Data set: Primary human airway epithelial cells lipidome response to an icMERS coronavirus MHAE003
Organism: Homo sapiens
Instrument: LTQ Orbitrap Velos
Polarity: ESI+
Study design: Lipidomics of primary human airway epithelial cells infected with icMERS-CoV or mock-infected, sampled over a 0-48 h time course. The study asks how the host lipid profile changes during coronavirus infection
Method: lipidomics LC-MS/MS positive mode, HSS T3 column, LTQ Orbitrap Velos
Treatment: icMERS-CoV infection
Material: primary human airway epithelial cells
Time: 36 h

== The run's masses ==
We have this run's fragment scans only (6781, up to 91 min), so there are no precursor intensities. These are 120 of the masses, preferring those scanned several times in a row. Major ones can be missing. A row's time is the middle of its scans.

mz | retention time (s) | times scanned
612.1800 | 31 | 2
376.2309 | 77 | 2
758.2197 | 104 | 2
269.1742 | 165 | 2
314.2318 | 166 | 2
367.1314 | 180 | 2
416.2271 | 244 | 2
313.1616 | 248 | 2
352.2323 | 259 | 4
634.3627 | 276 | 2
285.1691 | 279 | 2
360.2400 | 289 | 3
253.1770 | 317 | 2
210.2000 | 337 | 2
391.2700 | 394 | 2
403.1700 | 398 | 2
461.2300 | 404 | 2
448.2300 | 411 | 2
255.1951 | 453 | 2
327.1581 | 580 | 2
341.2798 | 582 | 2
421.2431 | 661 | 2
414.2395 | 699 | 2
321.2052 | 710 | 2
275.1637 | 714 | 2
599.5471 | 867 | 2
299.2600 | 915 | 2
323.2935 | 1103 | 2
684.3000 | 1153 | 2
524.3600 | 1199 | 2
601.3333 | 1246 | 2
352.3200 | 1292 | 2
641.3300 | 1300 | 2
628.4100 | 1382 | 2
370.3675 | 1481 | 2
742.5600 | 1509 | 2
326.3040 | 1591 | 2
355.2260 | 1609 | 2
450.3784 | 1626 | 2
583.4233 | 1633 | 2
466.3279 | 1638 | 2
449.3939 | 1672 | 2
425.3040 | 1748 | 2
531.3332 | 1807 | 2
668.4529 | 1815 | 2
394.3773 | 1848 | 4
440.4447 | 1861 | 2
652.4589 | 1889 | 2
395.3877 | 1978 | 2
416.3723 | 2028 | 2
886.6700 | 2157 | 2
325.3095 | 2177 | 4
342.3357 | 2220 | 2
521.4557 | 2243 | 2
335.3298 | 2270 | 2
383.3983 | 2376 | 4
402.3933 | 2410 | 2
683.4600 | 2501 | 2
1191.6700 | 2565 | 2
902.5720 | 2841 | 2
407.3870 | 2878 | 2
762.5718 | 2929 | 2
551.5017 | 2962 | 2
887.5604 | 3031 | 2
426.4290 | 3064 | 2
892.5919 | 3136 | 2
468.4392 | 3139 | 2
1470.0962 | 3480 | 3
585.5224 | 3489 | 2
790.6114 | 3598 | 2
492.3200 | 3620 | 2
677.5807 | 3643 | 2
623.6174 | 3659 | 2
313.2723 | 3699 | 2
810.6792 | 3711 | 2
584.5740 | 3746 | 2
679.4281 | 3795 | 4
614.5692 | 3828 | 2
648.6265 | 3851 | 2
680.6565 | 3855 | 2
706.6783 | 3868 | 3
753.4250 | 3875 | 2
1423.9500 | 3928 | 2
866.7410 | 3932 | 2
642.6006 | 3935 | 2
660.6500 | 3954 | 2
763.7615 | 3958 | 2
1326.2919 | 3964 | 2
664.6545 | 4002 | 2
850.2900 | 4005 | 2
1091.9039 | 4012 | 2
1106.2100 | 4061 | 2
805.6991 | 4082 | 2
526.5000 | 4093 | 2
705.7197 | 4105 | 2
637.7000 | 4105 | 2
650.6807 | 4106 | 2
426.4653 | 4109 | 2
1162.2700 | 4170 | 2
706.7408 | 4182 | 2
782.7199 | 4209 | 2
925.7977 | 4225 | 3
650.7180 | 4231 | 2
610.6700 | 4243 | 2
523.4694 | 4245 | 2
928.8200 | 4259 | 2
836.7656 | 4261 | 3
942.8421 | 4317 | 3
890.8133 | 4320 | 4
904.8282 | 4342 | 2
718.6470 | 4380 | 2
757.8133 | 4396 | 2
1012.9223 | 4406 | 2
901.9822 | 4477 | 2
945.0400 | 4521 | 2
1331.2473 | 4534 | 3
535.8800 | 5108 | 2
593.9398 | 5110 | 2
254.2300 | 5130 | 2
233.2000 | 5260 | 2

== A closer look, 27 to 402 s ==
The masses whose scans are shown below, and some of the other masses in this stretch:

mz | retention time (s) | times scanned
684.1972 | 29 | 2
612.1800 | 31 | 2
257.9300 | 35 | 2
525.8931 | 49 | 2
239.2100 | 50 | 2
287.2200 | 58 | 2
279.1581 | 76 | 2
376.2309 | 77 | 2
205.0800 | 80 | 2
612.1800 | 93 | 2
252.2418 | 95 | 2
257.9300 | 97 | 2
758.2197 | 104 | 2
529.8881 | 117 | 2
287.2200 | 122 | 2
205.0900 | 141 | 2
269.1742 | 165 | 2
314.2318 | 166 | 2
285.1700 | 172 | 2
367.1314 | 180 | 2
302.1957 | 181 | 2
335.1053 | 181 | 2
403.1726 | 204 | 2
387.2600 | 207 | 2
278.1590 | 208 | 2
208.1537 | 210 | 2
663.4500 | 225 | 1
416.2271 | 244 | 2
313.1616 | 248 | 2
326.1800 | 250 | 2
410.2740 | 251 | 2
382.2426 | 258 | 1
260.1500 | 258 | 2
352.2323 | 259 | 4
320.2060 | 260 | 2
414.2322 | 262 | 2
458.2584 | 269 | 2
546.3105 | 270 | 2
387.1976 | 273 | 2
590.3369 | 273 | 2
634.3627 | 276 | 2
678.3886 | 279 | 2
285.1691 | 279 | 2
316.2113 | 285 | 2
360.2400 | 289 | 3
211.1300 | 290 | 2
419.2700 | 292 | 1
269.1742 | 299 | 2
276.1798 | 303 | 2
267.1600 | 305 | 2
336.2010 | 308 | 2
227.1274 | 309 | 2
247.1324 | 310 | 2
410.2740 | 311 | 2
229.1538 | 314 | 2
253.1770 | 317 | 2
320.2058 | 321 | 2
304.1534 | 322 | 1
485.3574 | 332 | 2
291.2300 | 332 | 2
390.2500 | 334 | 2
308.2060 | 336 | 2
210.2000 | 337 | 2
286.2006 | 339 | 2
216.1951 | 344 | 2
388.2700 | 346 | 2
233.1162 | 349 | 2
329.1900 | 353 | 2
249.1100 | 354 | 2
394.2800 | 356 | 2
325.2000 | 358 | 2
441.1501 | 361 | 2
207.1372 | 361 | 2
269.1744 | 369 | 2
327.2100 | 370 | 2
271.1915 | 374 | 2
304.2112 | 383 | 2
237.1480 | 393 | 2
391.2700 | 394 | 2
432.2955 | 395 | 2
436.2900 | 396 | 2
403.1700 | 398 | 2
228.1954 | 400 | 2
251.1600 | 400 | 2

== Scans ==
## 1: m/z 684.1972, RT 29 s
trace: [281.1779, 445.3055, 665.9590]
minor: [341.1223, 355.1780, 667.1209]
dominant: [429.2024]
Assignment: Likely siloxane background ion. A better scan would help confirm this. Confidence 0.93.

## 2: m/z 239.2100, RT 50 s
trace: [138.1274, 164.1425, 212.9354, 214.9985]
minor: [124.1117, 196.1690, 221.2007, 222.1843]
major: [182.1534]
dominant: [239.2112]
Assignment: The ion is C14H27N2O+. Confidence 0.95.
Assigned peaks:
239.2112 C14H27N2O+ precursor
222.1843 C14H24NO+ loss of NH3
221.2007 C14H25N2+ loss of H2O
196.1690 C12H22NO+ loss of C2H5N
182.1534 C11H20NO+ loss of C3H7N
164.1425 C11H18N+ loss of C3H9NO
138.1274 C9H16N+ loss of C5H11NO
124.1117 C8H14N+ loss of C6H13NO

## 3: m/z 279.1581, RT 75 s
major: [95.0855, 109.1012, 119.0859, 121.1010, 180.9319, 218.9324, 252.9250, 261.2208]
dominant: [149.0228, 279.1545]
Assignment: Likely formula C16H22O4 ([M+H]+, ion C16H23O4+). Confidence 0.90. Class: Benzene and substituted derivatives.
Assigned peaks:
149.0228 C8H5O3+ loss of C8H18O
121.1010 C9H13+ loss of C7H10O4
119.0859 C9H11+ loss of C7H12O4
109.1012 C8H13+ loss of C8H10O4
95.0855 C7H11+ loss of C9H12O4

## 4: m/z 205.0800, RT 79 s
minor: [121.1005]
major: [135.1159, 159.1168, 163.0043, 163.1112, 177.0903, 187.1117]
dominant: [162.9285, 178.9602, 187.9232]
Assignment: Unknown.

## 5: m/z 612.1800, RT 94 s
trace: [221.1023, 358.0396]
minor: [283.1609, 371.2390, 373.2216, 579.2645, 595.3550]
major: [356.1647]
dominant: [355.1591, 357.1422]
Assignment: Likely siloxane background ion. A better scan would help confirm this. Confidence 0.75.

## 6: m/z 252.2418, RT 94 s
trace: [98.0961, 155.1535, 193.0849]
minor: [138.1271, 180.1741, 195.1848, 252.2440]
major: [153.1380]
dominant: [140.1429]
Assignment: Likely formula C15H29N3 ([M+H]+, ion C15H30N3+). Confidence 0.76.
Assigned peaks:
252.2440 C15H30N3+ precursor
195.1848 C12H23N2+ loss of C3H7N
180.1741 C12H22N+ loss of C3H8N2
153.1380 C9H17N2+ loss of C6H13N
140.1429 C9H18N+ loss of C6H12N2
138.1271 C9H16N+ loss of C6H14N2

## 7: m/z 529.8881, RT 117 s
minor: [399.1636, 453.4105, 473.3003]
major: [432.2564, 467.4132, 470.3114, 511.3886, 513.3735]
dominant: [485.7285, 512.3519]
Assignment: Likely inorganic or metal-containing ion. A better scan would help confirm this. Confidence 0.78.

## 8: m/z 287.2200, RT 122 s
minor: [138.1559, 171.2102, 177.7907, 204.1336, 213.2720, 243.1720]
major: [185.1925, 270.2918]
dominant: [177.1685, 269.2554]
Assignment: Low-mass fragments fit 171.2102 C12H27+.

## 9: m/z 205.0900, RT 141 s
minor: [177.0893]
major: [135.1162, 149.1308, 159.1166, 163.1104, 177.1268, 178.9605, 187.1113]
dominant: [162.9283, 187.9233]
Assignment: Low-mass fragments fit 159.1166 C12H15+.

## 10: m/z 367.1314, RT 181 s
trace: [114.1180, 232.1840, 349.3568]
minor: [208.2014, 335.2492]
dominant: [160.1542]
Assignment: The ion is C17H23N2O5S+. A better scan would help confirm this. Much of the strong signal is not assigned to this ion.

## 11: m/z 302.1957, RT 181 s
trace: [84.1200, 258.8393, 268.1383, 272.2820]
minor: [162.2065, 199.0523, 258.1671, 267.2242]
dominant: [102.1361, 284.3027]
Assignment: The ion is C15H28NO5+. A better scan would help confirm this. Much of the strong signal is not assigned to this ion.

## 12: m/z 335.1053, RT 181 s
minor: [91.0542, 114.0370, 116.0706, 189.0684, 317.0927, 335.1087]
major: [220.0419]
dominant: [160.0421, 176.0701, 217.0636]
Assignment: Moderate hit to Penicillin G, CC1(C)SC2C(N=C(O)Cc3ccccc3)C(=O)N2C1C(=O)O; C16H18N2O4S as [M+H]+. The formula is firmer than the structure. Class: Organic acids and derivatives > Carboxylic acids and derivatives.
Assigned peaks:
335.1087 C16H19N2O4S+ precursor
317.0927 C16H17N2O3S+ loss of H2O
220.0419 C11H10NO2S+ loss of C5H9NO2
217.0636 C8H13N2O3S+ loss of C8H6O
176.0701 C10H10NO2+ loss of C6H9NO2S
160.0421 C6H10NO2S+ loss of C10H9NO2
116.0706 C5H10NO2+
114.0370 C5H8NS+
91.0542 C7H7+

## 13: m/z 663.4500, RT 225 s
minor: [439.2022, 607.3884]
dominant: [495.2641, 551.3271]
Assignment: Tris(2,4-di-tert-butylphenyl)phosphate, C42H63O4P, [M+H]+, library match (level 2). SMILES CC(C)(C)c1ccc(OP(=O)(Oc2ccc(C(C)(C)C)cc2C(C)(C)C)Oc2ccc(C(C)(C)C)cc2C(C)(C)C)c(C(C)(C)C)c1. Belongs to Organic acids and derivatives / Organic phosphoric acids and derivatives.
Assigned peaks:
607.3884 C38H56O4P+ loss of C4H8
551.3271 C34H48O4P+ loss of C8H16
495.2641 C30H40O4P+ loss of C12H24
439.2022 C26H32O4P+

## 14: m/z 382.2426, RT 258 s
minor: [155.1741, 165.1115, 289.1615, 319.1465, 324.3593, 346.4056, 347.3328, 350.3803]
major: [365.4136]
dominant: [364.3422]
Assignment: Ion formula probably C17H36NO8+. Another ion of the same compound would help confirm this. Much of the strong signal is not assigned to this ion.

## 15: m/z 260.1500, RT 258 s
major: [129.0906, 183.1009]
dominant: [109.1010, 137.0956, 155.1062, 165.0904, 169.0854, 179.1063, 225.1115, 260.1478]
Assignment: The ion is C12H22NO5+. Confidence 1.00.
Assigned peaks:
260.1478 C12H22NO5+ precursor
225.1115 C12H17O4+ loss of H2O + NH3
183.1009 C10H15O3+ loss of C2H7NO2
179.1063 C11H15O2+
169.0854 C9H13O3+ loss of C3H9NO2
165.0904 C10H13O2+
155.1062 C9H15O2+ loss of C3H7NO3
137.0956 C9H13O+ loss of C3H9NO4
129.0906 C7H13O2+ loss of C5H9NO3
109.1010 C8H13+ loss of C4H9NO5

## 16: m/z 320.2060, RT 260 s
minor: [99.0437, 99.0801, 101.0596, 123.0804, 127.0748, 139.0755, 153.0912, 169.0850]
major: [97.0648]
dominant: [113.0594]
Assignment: Likely formula C15H26O6 ([M+NH4]+, ion C15H30NO6+). Confidence 0.92.
Assigned peaks:
169.0850 C9H13O3+
153.0912 C9H13O2+
139.0755 C8H11O2+
127.0748 C7H11O2+ loss of C8H19NO4
123.0804 C8H11O+
113.0594 C6H9O2+
101.0596 C5H9O2+
99.0801 C6H11O+
99.0437 C5H7O2+
97.0648 C6H9O+
Ranked candidates for C15H26O6 [M+NH4]+:
0.10 CC1(C)OCC(C2OC(C)(C)OC2C2COC(C)(C)O2)O1
0.90 none of these

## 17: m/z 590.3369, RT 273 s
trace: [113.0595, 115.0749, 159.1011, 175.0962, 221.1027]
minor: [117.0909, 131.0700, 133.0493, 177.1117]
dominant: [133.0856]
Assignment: Likely formula C25H48O14 ([M+NH4]+, ion C25H52NO14+). Confidence 0.96.
Assigned peaks:
177.1117 C8H17O4+
133.0856 C6H13O3+
133.0493 C5H9O4+
131.0700 C6H11O3+
117.0909 C6H13O2+
113.0595 C6H9O2+
Ranked candidates:
0.07 C=COCCOCCOCCOCCOCCOCCOCCOCCOCCOCCOCCOC(=O)O as [M+NH4]+ (in silico)
0.06 NCCOCCOCCOCCOCCOCCOCCOCCOCCOCCOCCOCCOC(=O)O as [M+H]+
0.04 C=COC(=O)OCCOCCOCCOCCOCCOCCOCCOCCOCCOCCOCCO as [M+NH4]+ (in silico)
0.83 none of these

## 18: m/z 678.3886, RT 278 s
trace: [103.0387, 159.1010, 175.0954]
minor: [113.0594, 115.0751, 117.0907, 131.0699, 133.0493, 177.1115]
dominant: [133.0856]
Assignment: Likely formula C29H56O16 ([M+NH4]+, ion C29H60NO16+). Confidence 0.92.
Assigned peaks:
177.1115 C8H17O4+
175.0954 C8H15O4+
133.0856 C6H13O3+
133.0493 C5H9O4+
131.0699 C6H11O3+
117.0907 C6H13O2+
115.0751 C6H11O2+
113.0594 C6H9O2+
Ranked candidates for C29H56O16 [M+NH4]+:
0.07 C=COCCOCCOCCOCCOCCOCCOCCOCCOCCOCCOCCOCCOCCOC(=O)O (in silico)
0.05 CC(C)(C)OC(=O)COCCOCCOCCOCCOCCOCCOCCOCCOCCOCCOCCOC(=O)O (in silico)
0.88 none of these

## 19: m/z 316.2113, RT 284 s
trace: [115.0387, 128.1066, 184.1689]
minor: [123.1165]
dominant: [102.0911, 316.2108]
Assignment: Likely formula C16H29NO5 ([M+H]+, ion C16H30NO5+). Confidence 0.90. Class: Fatty Acyls.
Assigned peaks:
316.2108 C16H30NO5+ precursor
128.1066 C7H14NO+ loss of C9H16O4
123.1165 C9H15+ loss of C7H15NO5
102.0911 C5H12NO+
Ranked candidates for C16H29NO5 [M+H]+:
0.11 COC(=O)CCC(=O)OCCN1C(C)(C)CC(O)CC1(C)C
0.03 CC1(C)CC(OC(=O)CCCC(=O)O)CC(C)(C)N1CCO (in silico)
0.03 COC(=O)CCC(=O)OC1CC(C)(C)N(CCO)C(C)(C)C1 (in silico)
0.83 none of these

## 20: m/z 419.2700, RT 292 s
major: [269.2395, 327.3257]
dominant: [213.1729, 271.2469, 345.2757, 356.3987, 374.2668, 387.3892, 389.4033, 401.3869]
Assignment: No annotation.

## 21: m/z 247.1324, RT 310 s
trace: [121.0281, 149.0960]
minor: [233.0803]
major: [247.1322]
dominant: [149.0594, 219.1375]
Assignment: The ion is C15H19O3+. Confidence 1.00. Class: Organooxygen compounds.
Assigned peaks:
247.1322 C15H19O3+ precursor
219.1375 C14H19O2+ loss of CO
149.0594 C9H9O2+ loss of C6H10O

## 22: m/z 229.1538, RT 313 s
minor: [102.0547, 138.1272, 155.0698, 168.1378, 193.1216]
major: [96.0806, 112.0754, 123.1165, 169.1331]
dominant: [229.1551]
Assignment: Likely formula C11H20N2O3 ([M+H]+, ion C11H21N2O3+). Confidence 0.86.
Assigned peaks:
229.1551 C11H21N2O3+ precursor
169.1331 C9H17N2O+ loss of C2H4O2
168.1378 C10H18NO+ loss of CH3NO2
155.0698 C8H11O3+ loss of C3H10N2
138.1272 C9H16N+ loss of C2H5NO3
123.1165 C9H15+ loss of C2H6N2O3
112.0754 C6H10NO+ loss of C5H11NO2
102.0547 C4H8NO2+ loss of C7H13NO
96.0806 C6H10N+ loss of C5H11NO3

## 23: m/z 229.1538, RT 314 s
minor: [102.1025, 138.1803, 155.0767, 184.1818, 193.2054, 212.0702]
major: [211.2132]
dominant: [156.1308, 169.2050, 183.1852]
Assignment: The ion is C11H21N2O3+. A better scan would help confirm this. Much of the strong signal is not assigned to this ion.

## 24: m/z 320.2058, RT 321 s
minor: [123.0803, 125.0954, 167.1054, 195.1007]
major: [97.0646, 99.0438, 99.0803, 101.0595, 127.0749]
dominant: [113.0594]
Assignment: Likely formula C15H26O6 ([M+NH4]+, ion C15H30NO6+). Confidence 0.94.
Assigned peaks:
167.1054 C10H15O2+
127.0749 C7H11O2+ loss of C8H19NO4
125.0954 C8H13O+ loss of C7H17NO5
123.0803 C8H11O+
113.0594 C6H9O2+
101.0595 C5H9O2+
99.0803 C6H11O+
99.0438 C5H7O2+
97.0646 C6H9O+
Ranked candidates for C15H26O6 [M+NH4]+:
0.12 CC1(C)OCC(C2OC(C)(C)OC2C2COC(C)(C)O2)O1
0.88 none of these

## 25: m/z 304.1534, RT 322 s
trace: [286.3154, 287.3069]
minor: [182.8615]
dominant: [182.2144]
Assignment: Ion formula probably C17H22NO4+. Much of the strong signal is not assigned to this ion.

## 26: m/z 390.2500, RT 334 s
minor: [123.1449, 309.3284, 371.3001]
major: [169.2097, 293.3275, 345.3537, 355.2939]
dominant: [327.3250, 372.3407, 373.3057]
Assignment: No annotation.

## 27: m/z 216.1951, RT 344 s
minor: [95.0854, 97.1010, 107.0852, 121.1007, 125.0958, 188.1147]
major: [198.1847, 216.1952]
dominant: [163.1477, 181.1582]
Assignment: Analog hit: 3-hydroxylauric acid | CCCCCCCCCC(O)CC(=O)O | [M+H]+ | delta -0.9840 | +HN -O. (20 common, 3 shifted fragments) So [M+H]+ of C12H25NO2. Most simply O replaced by NH (such as acid to amide), position undetermined. Treat the relationship as a lead only.
Assigned peaks:
216.1952 C12H26NO2+ precursor
198.1847 C12H24NO+ loss of H2O
181.1582 C12H21O+ loss of H2O + NH3
163.1477 C12H19+ loss of 2 H2O + NH3
121.1007 C9H13+
107.0852 C8H11+
97.1010 C7H13+ loss of C5H13NO2
95.0854 C7H11+

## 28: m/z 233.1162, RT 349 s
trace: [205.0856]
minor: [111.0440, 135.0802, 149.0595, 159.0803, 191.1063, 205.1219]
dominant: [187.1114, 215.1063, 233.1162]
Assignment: The ion is C14H17O3+. Confidence 0.99.
Assigned peaks:
233.1162 C14H17O3+ precursor
215.1063 C14H15O2+ loss of H2O
205.1219 C13H17O2+ loss of CO
205.0856 C12H13O3+ loss of C2H4
191.1063 C12H15O2+ loss of C2H2O
187.1114 C13H15O+ loss of CH2O2
159.0803 C11H11O+ loss of C3H6O2
149.0595 C9H9O2+ loss of C5H8O
135.0802 C9H11O+ loss of C5H6O2
111.0440 C6H7O2+ loss of C8H10O

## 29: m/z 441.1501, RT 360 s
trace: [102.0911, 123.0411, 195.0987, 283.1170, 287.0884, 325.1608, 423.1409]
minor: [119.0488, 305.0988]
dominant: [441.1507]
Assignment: Likely formula C22H26O8 ([M+Na]+, ion C22H26NaO8+). Confidence 0.93. Class: Benzene and substituted derivatives.
Assigned peaks:
441.1507 C22H26NaO8+ precursor
423.1409 C22H24NaO7+ loss of H2O
305.0988 C14H18NaO6+ loss of C8H8O2
287.0884 C14H16NaO5+ loss of C8H10O3
283.1170 C14H19O6+ loss of C8H7NaO2
195.0987 C9H16NaO3+
123.0411 C5H8NaO2+
119.0488 C8H7O+
Ranked candidates for C22H26O8 [M+Na]+:
0.13 Cc1ccc(C(=O)OCC(O)C(O)C(O)C(O)COC(=O)c2ccc(C)cc2)cc1 (in silico)
0.03 O=C(Cc1ccccc1)OCC(O)C(O)C(O)C(O)COC(=O)Cc1ccccc1
0.84 none of these

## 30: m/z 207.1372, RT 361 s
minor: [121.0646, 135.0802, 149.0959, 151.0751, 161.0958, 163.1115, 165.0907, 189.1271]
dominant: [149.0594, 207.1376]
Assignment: The ion is C13H19O2+. Confidence 1.00.
Assigned peaks:
207.1376 C13H19O2+ precursor
189.1271 C13H17O+ loss of H2O
165.0907 C10H13O2+ loss of C3H6
163.1115 C11H15O+ loss of C2H4O
161.0958 C11H13O+ loss of C2H6O
151.0751 C9H11O2+ loss of C4H8
149.0959 C10H13O+ loss of C3H6O
149.0594 C9H9O2+ loss of C4H10
135.0802 C9H11O+ loss of C4H8O
121.0646 C8H9O+ loss of C5H10O

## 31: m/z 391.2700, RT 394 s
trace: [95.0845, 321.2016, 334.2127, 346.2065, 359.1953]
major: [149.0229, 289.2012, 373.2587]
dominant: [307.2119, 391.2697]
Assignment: Likely formula C21H34N4O3 ([M+H]+, ion C21H35N4O3+). Confidence 0.92.
Assigned peaks:
391.2697 C21H35N4O3+ precursor
373.2587 C21H33N4O2+ loss of H2O
334.2127 C18H28N3O3+ loss of C3H7N
307.2119 C16H27N4O2+ loss of C5H8O
289.2012 C16H25N4O+ loss of C5H10O2
149.0229 C8H5O3+
Ranked candidates for C21H34N4O3 [M+H]+:
0.13 CCCCC(=O)Nc1cc(NC(=O)CCCC)c(NC(=O)CCCC)cc1N (in silico)
0.05 CC(C)(C)C(=O)Nc1cc(NC(=O)C(C)(C)C)c(NC(=O)C(C)(C)C)cc1N (in silico)
0.82 none of these

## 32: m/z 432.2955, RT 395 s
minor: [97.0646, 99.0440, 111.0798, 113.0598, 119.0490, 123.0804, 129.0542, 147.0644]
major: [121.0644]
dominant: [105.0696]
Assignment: The ion is C23H38N5O3+. Another ion of the same compound would help confirm this. Confidence 0.95.
Assigned peaks:
129.0542 C6H9O3+
123.0804 C8H11O+
121.0644 C8H9O+
119.0490 C8H7O+
113.0598 C6H9O2+
111.0798 C7H11O+
105.0696 C8H9+
99.0440 C5H7O2+
97.0646 C6H9O+

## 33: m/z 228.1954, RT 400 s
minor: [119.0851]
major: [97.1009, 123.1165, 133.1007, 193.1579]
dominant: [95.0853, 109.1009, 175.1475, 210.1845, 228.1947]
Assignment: The ion is C13H26NO2+. Confidence 1.00. Class: Fatty Acyls.
Assigned peaks:
228.1947 C13H26NO2+ precursor
210.1845 C13H24NO+ loss of H2O
193.1579 C13H21O+ loss of H2O + NH3
175.1475 C13H19+ loss of 2 H2O + NH3
133.1007 C10H13+
123.1165 C9H15+ loss of C4H11NO2
119.0851 C9H11+
109.1009 C8H13+ loss of C5H13NO2
97.1009 C7H13+ loss of C6H13NO2
95.0853 C7H11+ loss of C6H15NO2

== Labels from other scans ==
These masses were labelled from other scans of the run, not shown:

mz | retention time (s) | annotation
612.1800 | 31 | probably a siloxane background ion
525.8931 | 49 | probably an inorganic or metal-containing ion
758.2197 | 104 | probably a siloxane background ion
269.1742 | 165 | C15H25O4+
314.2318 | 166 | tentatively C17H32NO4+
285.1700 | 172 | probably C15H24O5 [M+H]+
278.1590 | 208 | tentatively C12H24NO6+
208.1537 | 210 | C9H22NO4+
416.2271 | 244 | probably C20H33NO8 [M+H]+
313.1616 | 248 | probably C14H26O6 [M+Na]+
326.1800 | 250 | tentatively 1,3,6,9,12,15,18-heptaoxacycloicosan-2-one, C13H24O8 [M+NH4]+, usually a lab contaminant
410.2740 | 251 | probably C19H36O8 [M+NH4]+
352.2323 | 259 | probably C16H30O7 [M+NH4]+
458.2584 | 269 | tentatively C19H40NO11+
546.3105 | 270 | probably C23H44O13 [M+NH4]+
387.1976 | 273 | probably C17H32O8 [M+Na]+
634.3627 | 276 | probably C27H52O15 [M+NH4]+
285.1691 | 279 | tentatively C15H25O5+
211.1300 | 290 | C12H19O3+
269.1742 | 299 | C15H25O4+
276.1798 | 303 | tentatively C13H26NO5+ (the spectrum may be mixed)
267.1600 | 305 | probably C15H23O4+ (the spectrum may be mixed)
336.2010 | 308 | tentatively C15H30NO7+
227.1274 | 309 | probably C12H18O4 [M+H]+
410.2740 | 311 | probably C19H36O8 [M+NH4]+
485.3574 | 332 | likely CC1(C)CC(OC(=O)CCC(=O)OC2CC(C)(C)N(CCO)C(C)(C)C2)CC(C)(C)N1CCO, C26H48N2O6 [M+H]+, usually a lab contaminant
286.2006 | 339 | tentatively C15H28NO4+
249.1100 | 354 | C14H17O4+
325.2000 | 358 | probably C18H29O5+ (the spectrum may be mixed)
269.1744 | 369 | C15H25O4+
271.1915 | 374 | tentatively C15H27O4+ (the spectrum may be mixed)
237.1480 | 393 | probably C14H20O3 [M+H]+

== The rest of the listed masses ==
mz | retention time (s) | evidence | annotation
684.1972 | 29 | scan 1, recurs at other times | probably a siloxane background ion (perhaps background, or a peak's tail)
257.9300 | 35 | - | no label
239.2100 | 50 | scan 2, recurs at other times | C14H27N2O+ (perhaps background, or a peak's tail)
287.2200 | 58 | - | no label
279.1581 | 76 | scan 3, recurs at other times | probably C16H22O4 [M+H]+ (perhaps background, or a peak's tail)
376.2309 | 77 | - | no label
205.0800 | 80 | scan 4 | no label
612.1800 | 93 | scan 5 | probably a siloxane background ion
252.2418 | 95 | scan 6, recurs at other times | probably C15H29N3 [M+H]+ (perhaps background, or a peak's tail)
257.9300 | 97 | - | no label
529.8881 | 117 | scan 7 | probably an inorganic or metal-containing ion
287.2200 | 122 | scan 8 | no label
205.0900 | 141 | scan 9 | no label
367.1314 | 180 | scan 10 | probably C17H23N2O5S+ (the spectrum may be mixed)
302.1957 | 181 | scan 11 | probably C15H28NO5+ (the spectrum may be mixed)
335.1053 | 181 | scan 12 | tentatively Penicillin G or an isomer, C16H18N2O4S [M+H]+
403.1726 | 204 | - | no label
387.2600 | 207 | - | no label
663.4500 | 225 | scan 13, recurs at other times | putatively Tris(2,4-di-tert-butylphenyl)phosphate, C42H63O4P [M+H]+, usually a lab contaminant (perhaps background, or a peak's tail)
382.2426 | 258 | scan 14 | tentatively C17H36NO8+ (the spectrum may be mixed)
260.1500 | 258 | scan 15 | C12H22NO5+
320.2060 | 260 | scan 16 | probably C15H26O6 [M+NH4]+
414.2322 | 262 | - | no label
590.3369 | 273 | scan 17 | probably C25H48O14 [M+NH4]+
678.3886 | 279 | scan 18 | probably C29H56O16 [M+NH4]+
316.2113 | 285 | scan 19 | probably C16H29NO5 [M+H]+
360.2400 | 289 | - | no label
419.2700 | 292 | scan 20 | no label
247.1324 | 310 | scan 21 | C15H19O3+
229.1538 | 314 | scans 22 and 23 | probably C11H20N2O3 [M+H]+
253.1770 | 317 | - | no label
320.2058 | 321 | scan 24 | probably C15H26O6 [M+NH4]+
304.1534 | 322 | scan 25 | tentatively C17H22NO4+ (the spectrum may be mixed)
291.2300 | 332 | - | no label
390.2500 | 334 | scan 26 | no label
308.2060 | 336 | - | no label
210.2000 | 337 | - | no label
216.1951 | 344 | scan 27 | probably C12H25NO2 [M+H]+
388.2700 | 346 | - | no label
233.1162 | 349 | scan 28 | C14H17O3+
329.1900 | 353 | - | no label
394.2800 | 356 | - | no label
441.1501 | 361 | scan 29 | probably C22H26O8 [M+Na]+
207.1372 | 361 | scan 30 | C13H19O2+
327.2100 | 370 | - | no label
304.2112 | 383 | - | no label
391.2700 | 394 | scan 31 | probably C21H34N4O3 [M+H]+
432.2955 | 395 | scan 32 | probably C23H38N5O3+
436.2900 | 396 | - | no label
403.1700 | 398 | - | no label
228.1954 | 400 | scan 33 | C13H26NO2+
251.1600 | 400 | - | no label